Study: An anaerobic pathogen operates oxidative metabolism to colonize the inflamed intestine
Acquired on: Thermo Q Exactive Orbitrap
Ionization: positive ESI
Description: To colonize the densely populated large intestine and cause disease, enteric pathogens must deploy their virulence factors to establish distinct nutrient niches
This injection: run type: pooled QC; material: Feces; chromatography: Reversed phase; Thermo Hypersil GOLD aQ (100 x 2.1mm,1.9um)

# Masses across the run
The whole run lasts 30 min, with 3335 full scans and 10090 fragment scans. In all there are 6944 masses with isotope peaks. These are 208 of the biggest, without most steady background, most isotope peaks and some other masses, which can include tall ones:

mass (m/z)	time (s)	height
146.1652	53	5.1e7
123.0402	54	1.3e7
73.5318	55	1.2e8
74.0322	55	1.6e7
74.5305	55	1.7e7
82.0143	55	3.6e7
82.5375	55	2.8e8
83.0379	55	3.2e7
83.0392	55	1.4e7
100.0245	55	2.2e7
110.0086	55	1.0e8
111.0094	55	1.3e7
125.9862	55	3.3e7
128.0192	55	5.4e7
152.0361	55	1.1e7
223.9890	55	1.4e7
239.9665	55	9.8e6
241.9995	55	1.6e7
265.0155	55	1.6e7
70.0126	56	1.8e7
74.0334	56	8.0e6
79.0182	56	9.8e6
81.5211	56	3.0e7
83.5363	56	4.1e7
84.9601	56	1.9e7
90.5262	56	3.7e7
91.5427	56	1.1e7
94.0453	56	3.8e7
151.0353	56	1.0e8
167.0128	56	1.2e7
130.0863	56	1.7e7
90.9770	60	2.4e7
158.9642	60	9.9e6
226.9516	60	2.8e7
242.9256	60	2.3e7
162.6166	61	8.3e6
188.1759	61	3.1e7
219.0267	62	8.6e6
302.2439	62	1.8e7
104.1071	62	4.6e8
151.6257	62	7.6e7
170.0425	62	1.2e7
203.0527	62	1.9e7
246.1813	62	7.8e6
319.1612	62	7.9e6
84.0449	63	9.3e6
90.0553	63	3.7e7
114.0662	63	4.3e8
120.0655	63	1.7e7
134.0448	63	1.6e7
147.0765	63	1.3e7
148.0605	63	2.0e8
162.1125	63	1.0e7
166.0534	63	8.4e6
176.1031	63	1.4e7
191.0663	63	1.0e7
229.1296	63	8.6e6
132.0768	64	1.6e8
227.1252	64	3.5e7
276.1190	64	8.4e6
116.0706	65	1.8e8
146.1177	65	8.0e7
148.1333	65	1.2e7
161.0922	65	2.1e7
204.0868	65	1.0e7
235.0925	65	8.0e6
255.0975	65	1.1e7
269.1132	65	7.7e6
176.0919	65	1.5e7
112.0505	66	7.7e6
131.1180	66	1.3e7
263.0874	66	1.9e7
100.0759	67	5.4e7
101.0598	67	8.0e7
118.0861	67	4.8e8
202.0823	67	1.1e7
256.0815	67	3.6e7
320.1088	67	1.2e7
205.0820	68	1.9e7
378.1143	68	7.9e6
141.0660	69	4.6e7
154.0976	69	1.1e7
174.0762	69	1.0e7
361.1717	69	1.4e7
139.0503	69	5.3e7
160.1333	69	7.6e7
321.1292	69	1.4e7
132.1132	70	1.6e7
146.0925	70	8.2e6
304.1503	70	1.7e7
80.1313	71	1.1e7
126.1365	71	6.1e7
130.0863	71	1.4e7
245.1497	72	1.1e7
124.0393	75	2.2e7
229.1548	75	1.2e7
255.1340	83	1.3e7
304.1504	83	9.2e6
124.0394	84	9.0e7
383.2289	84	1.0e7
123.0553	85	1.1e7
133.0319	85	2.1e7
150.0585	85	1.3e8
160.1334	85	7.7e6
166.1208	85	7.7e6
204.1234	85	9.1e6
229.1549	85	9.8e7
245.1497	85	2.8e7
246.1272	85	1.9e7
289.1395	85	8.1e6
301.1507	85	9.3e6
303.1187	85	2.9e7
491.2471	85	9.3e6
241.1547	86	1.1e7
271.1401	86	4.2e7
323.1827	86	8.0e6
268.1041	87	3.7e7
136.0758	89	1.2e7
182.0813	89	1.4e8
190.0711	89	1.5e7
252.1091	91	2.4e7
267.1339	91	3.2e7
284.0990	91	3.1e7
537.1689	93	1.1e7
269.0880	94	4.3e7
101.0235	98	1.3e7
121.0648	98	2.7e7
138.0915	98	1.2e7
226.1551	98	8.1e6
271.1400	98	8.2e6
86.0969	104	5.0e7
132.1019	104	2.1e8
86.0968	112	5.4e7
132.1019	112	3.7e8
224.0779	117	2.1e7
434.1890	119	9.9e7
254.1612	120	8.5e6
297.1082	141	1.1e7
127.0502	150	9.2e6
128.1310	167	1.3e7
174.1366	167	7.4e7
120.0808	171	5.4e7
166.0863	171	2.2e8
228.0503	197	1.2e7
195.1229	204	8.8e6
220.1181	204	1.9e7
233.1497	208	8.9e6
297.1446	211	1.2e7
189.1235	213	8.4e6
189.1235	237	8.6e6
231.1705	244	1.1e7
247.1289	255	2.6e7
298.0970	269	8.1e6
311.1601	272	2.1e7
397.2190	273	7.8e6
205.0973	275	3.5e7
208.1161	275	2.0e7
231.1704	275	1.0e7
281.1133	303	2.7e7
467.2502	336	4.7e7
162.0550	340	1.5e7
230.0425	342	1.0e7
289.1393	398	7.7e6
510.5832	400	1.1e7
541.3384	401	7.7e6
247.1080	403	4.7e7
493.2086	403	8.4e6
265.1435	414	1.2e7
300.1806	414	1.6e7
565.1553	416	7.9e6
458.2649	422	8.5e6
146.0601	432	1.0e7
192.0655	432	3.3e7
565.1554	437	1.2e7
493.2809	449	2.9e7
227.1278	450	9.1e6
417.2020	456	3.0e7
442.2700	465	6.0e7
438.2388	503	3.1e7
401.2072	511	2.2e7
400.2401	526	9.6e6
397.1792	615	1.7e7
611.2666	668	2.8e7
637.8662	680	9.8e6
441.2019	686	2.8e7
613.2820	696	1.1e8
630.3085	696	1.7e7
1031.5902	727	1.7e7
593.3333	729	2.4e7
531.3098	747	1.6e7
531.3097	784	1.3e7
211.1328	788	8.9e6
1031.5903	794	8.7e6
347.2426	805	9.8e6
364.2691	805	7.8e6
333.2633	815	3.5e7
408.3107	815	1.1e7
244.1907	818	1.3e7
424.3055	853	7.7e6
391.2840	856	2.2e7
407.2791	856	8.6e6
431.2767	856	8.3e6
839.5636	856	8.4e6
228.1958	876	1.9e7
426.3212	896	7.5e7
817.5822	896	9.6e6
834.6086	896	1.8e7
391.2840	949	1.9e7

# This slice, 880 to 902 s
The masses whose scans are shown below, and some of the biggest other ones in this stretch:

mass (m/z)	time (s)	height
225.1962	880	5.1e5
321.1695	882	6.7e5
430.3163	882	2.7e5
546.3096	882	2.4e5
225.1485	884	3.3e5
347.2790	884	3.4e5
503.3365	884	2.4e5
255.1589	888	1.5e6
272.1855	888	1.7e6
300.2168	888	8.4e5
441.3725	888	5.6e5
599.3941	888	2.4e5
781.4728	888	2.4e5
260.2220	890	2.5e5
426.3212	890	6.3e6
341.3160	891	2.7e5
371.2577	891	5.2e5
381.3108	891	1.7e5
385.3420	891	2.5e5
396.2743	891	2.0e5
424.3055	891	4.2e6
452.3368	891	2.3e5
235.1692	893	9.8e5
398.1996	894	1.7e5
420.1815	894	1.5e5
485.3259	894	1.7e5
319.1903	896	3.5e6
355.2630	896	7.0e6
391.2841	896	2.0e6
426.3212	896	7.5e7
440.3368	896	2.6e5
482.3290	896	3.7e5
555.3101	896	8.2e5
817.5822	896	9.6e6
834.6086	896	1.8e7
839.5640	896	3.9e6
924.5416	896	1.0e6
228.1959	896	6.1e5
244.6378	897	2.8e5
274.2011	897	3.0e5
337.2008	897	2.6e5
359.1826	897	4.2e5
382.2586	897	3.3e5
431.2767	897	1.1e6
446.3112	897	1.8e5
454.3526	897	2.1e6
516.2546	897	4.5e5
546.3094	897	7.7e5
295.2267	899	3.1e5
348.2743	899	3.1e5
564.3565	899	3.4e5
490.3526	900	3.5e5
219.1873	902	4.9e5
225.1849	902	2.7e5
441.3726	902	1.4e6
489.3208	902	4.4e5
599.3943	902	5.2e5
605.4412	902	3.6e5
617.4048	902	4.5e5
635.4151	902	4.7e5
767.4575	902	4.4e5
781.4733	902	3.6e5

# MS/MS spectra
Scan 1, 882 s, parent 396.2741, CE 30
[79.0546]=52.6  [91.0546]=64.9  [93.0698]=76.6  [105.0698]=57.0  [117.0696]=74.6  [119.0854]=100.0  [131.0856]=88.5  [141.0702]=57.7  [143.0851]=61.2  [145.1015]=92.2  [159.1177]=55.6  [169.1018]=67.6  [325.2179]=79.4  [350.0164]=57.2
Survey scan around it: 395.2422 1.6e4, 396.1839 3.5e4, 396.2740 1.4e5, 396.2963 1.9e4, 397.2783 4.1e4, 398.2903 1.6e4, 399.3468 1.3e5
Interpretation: Fragment formulas: 145.1015 C11H13+, 119.0854 C9H11+. Best ion formula, uncertain: C22H38NO5+.

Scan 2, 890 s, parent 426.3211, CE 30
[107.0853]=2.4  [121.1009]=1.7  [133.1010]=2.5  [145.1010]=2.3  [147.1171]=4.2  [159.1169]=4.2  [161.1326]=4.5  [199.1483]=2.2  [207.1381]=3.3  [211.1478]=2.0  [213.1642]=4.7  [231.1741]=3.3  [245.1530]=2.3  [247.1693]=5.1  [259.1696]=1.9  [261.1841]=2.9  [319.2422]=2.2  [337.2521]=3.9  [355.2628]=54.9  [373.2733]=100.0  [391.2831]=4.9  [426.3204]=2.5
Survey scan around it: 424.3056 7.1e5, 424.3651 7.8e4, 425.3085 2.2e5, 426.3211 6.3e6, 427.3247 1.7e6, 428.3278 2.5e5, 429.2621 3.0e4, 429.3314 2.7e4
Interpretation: Assigned product ions: 373.2733 C24H37O3+, 355.2628 C24H35O2+. [M+NH4]+ of cholic acid (C24H40O5); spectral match. CC(CCC(=O)O)C1CCC2C3C(O)CC4CC(O)CCC4(C)C3CC(O)C12C

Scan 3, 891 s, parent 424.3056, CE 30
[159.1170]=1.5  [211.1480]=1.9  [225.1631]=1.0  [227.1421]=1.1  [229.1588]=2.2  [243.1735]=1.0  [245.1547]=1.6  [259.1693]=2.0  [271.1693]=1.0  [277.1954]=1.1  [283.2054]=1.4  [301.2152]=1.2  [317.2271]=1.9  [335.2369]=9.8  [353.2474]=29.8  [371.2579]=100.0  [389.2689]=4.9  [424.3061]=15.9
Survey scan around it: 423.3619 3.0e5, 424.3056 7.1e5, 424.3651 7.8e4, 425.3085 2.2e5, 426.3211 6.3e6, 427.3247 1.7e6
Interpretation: Fragments: 389.2689 C24H37O4+, 371.2579 C24H35O3+, 353.2474 C24H33O2+, 335.2369 C24H31O+. The ion is C24H42NO5+.

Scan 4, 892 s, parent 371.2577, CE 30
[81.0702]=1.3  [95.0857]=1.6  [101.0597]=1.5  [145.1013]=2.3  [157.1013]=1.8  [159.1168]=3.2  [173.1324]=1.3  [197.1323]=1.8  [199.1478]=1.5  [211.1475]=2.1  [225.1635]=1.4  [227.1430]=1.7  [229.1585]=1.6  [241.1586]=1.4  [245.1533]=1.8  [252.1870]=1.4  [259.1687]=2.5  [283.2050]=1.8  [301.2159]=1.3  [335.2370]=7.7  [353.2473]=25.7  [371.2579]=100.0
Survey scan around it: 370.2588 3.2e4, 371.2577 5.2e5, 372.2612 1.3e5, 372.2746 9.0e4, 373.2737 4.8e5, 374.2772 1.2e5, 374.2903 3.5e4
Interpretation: Peaks explained: 353.2473 C24H33O2+, 335.2370 C24H31O+. The ion is C24H35O3+.

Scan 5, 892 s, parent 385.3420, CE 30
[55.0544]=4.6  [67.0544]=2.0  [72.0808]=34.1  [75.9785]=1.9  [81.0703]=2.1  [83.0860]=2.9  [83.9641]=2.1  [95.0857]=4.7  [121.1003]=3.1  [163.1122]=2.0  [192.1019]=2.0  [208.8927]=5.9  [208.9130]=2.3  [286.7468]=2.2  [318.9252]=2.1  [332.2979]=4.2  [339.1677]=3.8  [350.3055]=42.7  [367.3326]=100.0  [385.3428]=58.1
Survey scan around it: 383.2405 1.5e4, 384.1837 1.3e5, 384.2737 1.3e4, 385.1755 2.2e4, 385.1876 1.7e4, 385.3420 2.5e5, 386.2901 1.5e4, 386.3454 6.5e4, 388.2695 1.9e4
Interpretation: Likely formula C22H44N2O3 ([M+H]+, ion C22H45N2O3+).

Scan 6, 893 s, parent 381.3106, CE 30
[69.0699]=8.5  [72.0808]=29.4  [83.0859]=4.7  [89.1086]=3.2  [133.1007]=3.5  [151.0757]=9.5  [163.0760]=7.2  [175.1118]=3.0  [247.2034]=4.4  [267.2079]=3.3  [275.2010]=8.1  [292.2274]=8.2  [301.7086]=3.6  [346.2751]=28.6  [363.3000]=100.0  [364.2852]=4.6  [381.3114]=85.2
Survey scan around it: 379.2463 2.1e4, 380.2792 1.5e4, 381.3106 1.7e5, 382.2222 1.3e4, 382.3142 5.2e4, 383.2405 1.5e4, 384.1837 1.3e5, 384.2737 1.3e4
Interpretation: Peaks explained: 363.3000 C22H39N2O2+, 346.2751 C22H36NO2+, 292.2274 C18H30NO2+, 151.0757 C9H11O2+, 72.0808 C4H10N+, 69.0699 C5H9+. Likely formula C22H40N2O3 ([M+H]+, ion C22H41N2O3+).

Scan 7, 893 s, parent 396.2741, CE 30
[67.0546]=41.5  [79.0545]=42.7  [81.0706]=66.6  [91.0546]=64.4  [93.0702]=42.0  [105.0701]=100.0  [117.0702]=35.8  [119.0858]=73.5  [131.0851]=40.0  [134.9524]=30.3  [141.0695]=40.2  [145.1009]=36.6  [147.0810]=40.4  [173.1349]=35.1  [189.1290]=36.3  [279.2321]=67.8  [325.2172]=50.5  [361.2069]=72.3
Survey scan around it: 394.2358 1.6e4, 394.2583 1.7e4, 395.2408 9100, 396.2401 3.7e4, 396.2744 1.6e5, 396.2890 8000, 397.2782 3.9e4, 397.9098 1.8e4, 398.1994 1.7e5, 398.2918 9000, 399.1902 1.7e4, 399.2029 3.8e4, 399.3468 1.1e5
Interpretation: Assigned ions: 325.2172 C22H29O2+, 279.2321 C18H31O2+, 119.0858 C9H11+, 105.0701 C8H9+, 91.0546 C7H7+, 81.0706 C6H9+. The ion is C22H38NO5+.

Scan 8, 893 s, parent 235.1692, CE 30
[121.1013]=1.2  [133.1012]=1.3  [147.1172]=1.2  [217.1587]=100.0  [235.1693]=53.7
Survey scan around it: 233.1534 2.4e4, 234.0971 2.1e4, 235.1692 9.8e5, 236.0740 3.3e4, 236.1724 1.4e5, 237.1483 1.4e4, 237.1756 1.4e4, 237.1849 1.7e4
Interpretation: The ion is C15H23O2+.

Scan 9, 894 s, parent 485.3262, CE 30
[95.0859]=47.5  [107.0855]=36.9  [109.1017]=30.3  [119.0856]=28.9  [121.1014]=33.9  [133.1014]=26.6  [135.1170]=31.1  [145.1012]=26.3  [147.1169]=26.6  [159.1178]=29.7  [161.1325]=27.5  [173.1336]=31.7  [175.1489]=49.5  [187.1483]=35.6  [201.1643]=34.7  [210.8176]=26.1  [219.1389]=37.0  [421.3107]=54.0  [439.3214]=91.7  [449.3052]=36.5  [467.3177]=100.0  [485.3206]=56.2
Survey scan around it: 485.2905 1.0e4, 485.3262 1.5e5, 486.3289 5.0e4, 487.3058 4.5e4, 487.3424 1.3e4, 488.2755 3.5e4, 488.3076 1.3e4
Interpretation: Neutral losses: 2 H2O to 449.3052, CH2O2 to 439.3214, CH2O2 + H2O to 421.3107. Low-mass fragments fit 135.1170 C10H15+, 121.1014 C9H13+, 109.1017 C8H13+, 107.0855 C8H11+, 95.0859 C7H11+.

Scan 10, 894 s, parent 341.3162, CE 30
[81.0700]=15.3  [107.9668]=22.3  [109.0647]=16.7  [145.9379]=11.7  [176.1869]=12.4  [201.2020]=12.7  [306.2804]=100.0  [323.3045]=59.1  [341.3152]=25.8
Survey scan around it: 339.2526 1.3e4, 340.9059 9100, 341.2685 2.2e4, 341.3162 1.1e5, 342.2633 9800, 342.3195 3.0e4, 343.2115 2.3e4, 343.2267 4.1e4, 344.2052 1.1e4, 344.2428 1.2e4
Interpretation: Fragment formulas: 306.2804 C20H36NO+, 109.0647 C7H9O+, 81.0700 C6H9+. The ion is C20H41N2O2+.

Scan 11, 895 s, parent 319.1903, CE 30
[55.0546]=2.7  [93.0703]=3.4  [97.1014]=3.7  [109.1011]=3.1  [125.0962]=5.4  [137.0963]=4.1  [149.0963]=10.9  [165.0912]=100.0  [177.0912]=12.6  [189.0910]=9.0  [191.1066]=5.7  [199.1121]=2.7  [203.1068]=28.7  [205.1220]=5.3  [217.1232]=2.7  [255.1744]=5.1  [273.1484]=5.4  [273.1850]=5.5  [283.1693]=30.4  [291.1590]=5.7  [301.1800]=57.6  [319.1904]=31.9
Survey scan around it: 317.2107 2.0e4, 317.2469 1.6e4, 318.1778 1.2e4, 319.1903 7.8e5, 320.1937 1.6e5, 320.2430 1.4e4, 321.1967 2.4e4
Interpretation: Peaks explained: 301.1800 C19H25O3+, 165.0912 C10H13O2+. Likely formula C19H26O4 ([M+H]+, ion C19H27O4+).
Ranked candidates for C19H26O4 [M+H]+:
- 12% Cc1c(C)c2c(c(C)c1O)C=CC(C)(CCCC(C)C(=O)O)O2 (in silico)
- 88% not listed

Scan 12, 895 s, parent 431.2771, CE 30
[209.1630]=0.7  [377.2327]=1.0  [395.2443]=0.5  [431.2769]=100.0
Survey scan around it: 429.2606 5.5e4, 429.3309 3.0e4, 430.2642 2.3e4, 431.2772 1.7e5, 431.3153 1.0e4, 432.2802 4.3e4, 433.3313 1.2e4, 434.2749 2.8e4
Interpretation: The ion is C24H40NaO5+. This ion alone may not settle the call.

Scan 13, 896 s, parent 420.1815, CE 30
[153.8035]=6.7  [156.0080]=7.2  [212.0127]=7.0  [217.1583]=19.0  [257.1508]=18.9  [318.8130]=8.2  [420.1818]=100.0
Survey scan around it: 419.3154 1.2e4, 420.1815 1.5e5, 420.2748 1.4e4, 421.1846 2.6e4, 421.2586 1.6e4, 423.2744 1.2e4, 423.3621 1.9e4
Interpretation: Likely formula C20H31NO5S ([M+Na]+, ion C20H31NNaO5S+). This scan alone may not settle the call.

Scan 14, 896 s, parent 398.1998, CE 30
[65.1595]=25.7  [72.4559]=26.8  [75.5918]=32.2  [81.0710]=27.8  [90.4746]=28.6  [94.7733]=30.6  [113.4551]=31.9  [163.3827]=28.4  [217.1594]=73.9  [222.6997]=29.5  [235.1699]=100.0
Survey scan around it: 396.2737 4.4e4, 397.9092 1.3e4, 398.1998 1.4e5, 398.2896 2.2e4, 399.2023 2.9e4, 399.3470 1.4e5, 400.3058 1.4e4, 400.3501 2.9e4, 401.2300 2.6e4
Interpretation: Elutes with scan 13, and the two masses fit one molecule, C20H31NO5S, as [M+Na]+ there and [M+H]+ here. So this ion is probably C20H32NO5S+.

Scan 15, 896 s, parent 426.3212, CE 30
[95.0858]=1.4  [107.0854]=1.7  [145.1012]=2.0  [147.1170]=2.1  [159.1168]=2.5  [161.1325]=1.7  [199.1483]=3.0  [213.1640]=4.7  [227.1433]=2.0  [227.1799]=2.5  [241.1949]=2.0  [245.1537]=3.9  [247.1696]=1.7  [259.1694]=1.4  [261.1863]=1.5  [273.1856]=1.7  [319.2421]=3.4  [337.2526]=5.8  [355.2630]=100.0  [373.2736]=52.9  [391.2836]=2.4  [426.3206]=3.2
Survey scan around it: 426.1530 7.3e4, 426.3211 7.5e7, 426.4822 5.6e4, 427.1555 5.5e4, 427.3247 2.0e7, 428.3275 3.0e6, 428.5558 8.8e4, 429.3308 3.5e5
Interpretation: Elutes with scan 12, and together they fit one molecule, C24H40O5, as [M+Na]+ there and [M+NH4]+ here. Assigned product ions: 373.2736 C24H37O3+, 355.2630 C24H35O2+. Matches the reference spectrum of cholic acid. Formula C24H40O5, ion [M+NH4]+, structure CC(CCC(=O)O)C1CCC2C3C(O)CC4CC(O)CCC4(C)C3CC(O)C12C.

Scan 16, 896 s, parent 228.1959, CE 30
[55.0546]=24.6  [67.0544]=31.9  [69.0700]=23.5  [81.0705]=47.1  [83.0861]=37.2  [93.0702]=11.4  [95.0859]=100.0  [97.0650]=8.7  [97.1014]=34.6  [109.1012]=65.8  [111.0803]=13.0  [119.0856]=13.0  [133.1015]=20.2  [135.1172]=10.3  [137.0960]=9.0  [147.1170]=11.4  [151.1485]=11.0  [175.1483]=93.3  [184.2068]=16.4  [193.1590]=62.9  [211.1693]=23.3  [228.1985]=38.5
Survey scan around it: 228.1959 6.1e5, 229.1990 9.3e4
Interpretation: Peaks explained: 193.1590 C13H21O+, 175.1483 C13H19+, 109.1012 C8H13+, 95.0859 C7H11+, 83.0861 C6H11+, 81.0705 C6H9+. The ion is C13H26NO2+.

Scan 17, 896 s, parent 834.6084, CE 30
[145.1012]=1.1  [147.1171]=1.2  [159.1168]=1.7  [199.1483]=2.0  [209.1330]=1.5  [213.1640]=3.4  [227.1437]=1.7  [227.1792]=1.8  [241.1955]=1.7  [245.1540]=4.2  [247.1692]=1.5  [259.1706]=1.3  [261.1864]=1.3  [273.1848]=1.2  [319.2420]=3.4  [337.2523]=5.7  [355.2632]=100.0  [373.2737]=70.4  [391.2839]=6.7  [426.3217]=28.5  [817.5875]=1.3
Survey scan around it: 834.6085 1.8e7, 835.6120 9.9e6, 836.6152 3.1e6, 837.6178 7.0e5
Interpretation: Appears at about the same time as scan 15, and the two masses fit one molecule, C24H40O5, as [M+NH4]+ there and [2M+NH4]+ here. The ion is then C48H84NO10+.

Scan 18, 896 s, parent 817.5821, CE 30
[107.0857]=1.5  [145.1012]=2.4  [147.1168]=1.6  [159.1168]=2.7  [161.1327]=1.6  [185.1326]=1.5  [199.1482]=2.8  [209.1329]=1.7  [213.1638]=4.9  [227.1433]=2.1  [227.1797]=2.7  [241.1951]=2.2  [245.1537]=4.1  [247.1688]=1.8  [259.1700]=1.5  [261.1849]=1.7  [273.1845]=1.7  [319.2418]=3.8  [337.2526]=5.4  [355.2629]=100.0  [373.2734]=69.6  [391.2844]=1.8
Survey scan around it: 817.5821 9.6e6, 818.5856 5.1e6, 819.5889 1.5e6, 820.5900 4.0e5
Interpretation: Elutes with scan 15, and the two masses fit one molecule, C24H40O5, as [M+NH4]+ there and [2M+H]+ here. The ion is then C48H81O10+.

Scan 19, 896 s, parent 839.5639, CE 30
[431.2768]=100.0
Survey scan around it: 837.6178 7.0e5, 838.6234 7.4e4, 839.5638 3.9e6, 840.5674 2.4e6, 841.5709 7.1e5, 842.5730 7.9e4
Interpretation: Appears at about the same time as scan 15, and the two masses fit one molecule, C24H40O5, as [M+NH4]+ there and [2M+Na]+ here. That would make the ion C48H80NaO10+.

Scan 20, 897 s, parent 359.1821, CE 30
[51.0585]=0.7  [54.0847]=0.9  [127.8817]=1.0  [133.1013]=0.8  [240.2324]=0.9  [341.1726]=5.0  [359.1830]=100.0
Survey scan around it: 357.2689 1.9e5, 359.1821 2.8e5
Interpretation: Neutral losses: H2O to 341.1726. Low-mass fragments fit 133.1013 C10H13+.

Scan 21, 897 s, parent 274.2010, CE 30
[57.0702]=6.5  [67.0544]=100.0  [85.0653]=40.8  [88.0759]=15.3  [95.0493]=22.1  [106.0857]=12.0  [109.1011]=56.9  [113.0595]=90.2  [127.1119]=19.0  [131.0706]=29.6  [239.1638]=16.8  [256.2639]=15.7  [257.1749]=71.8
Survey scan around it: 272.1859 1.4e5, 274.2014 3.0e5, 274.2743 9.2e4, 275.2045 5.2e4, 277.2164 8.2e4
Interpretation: Fragment formulas: 257.1749 C14H25O4+, 131.0706 C6H11O3+, 113.0595 C6H9O2+, 109.1011 C8H13+, 85.0653 C5H9O+, 67.0544 C5H7+. The ion is C14H28NO4+.

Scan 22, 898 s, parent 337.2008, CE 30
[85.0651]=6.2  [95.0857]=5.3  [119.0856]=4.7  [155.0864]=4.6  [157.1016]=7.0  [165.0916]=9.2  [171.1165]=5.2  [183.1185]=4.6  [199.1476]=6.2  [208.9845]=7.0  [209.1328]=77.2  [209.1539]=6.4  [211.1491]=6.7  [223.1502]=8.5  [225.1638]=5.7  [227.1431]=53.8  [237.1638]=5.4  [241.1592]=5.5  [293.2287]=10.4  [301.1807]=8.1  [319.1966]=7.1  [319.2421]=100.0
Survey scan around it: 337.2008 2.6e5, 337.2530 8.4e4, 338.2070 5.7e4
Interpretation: The ion is C19H29O5+. This ion alone may not settle the call.

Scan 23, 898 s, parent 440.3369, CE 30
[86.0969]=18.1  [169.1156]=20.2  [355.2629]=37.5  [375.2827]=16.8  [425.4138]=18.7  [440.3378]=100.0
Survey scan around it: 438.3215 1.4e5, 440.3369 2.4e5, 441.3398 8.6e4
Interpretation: Best ion formula, uncertain: C25H46NO5+.

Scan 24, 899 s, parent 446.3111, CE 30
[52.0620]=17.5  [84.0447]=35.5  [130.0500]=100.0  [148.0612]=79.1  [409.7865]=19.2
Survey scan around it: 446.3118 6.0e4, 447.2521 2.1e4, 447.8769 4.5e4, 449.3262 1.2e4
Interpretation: Peaks explained: 148.0612 C5H10NO4+, 130.0500 C5H8NO3+, 84.0447 C4H6NO+. The ion is C23H44NO7+.
Ranked candidates for C23H43NO7 [M+H]+:
- 14% CCCCCC(OC(=O)CCC(N)C(=O)O)C(O)CCCCCCCCCCC(=O)O
- 86% not listed

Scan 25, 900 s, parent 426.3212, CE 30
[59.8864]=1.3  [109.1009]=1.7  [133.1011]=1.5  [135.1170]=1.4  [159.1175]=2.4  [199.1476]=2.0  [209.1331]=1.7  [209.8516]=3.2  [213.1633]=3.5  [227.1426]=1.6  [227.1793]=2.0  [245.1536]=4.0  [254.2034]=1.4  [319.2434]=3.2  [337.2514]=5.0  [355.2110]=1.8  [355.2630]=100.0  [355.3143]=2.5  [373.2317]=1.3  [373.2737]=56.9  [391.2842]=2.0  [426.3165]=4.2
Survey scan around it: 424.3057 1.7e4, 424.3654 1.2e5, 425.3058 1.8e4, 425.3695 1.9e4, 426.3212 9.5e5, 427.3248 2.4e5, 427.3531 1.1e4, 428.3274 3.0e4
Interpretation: Comes out with scan 12, and the two masses fit one molecule, C24H40O5, as [M+Na]+ there and [M+NH4]+ here. Assigned product ions: 373.2737 C24H37O3+, 355.2630 C24H35O2+. [M+NH4]+, C24H40O5, C1(C(C)CCC(=O)O)CCC2C3C(O)CC4CC(O)CCC4(C)C3CC(O)C12C, cholic acid [level 2] Regioisomers cannot be ruled out by MS2.

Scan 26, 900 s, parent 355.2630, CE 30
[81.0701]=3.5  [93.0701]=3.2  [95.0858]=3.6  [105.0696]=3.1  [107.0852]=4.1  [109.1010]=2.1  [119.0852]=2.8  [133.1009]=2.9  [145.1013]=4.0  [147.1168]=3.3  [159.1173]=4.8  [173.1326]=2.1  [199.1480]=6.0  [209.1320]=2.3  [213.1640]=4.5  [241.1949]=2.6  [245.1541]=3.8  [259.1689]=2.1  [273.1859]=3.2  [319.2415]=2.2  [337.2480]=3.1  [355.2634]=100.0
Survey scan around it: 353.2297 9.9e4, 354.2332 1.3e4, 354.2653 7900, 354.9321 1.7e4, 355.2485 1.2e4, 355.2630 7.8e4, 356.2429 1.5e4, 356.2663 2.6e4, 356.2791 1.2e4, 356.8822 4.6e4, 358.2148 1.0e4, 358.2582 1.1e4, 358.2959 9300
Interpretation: Comes out with scan 15, whose fragments include this mass, so it may be a piece formed before the scan. Without that clue: Assigned ions: 245.1541 C16H21O2+, 213.1640 C16H21+, 199.1480 C15H19+, 159.1173 C12H15+, 145.1013 C11H13+, 107.0852 C8H11+. The ion is C24H35O2+. Class: Steroids and steroid derivatives. May be an in-source fragment.

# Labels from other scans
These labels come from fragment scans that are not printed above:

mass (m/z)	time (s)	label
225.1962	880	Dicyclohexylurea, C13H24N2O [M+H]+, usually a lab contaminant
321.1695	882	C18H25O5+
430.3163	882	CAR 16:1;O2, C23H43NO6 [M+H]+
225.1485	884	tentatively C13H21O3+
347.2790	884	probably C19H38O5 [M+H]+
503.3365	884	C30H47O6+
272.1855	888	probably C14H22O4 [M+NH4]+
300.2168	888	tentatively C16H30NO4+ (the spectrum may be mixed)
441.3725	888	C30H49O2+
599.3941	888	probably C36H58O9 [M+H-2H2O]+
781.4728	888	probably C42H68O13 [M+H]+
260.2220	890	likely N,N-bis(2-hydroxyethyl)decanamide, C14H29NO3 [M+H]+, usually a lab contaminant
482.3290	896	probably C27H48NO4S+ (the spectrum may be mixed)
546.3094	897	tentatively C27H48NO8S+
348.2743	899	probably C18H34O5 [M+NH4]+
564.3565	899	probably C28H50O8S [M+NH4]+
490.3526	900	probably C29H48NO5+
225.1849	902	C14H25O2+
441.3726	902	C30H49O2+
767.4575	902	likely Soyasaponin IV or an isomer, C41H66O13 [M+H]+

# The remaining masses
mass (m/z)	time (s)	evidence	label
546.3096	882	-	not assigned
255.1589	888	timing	probably [M+H]+ of the molecule that gives 272.1855 (C14H22O4)
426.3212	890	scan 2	putatively cholic acid, C24H40O5 [M+NH4]+
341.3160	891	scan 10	C20H41N2O2+
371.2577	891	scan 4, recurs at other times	C24H35O3+ (perhaps background, or a peak's tail)
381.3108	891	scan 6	probably C22H40N2O3 [M+H]+
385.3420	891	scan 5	probably C22H44N2O3 [M+H]+
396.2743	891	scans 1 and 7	tentatively C22H38NO5+
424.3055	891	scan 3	C24H42NO5+
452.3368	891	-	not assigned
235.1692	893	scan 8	C15H23O2+
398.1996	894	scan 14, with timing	probably [M+H]+ of the molecule that gives 420.1815 (C20H31NO5S)
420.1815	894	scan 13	probably C20H31NO5S [M+Na]+
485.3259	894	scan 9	not assigned
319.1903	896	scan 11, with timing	probably [M+H-H2O]+ of the molecule that gives 337.2008 (C19H28O5)
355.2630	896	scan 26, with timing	C24H35O2+, probably an in-source fragment of the molecule that gives 426.3212 (putatively cholic acid)
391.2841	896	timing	probably [M+H-H2O]+ of the molecule that gives 426.3212 (putatively cholic acid)
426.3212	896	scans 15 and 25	putatively cholic acid, C24H40O5 [M+NH4]+
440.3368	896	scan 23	tentatively C25H46NO5+
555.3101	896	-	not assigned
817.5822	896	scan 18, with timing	probably [2M+H]+ of the molecule that gives 426.3212 (putatively cholic acid)
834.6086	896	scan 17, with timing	probably [2M+NH4]+ of the molecule that gives 426.3212 (putatively cholic acid)
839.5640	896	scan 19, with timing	probably [2M+Na]+ of the molecule that gives 426.3212 (putatively cholic acid)
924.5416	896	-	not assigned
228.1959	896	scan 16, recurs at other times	C13H26NO2+ (perhaps background, or a peak's tail)
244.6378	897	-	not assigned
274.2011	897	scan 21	C14H28NO4+
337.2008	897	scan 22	probably C19H29O5+, which with 359.1826 and 319.1903 fits [M+H]+ of C19H28O5
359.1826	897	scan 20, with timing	probably [M+Na]+ of the molecule that gives 337.2008 (C19H28O5)
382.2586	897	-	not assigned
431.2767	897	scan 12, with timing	probably [M+Na]+ of the molecule that gives 426.3212 (putatively cholic acid)
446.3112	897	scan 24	C23H44NO7+
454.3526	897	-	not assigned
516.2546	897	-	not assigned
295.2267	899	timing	probably [M+H-2H2O]+ of the molecule that gives 348.2743 (C18H34O5)
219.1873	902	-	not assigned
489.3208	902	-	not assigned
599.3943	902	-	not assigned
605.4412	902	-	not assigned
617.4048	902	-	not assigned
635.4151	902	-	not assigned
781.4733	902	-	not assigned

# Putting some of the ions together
- At 888 s, 2 masses probably come from one molecule, C14H22O4: 272.1855 [M+NH4]+ and 255.1589 [M+H]+.
- At 894 s, 2 masses probably come from one molecule, C20H31NO5S: 420.1815 [M+Na]+ and 398.1996 [M+H]+.
- At 896 s, 7 masses probably come from one molecule, putatively cholic acid (C24H40O5): 426.3212 [M+NH4]+, 431.2767 [M+Na]+, 391.2841 [M+H-H2O]+, 817.5822 [2M+H]+, 839.5640 [2M+Na]+, 834.6086 [2M+NH4]+ and 355.2630 fragment.
- At 897 s, 3 masses probably come from one molecule, C19H28O5: 337.2008 [M+H]+, 359.1826 [M+Na]+ and 319.1903 [M+H-H2O]+.
- At 899 s, 2 masses probably come from one molecule, C18H34O5: 348.2743 [M+NH4]+ and 295.2267 [M+H-2H2O]+.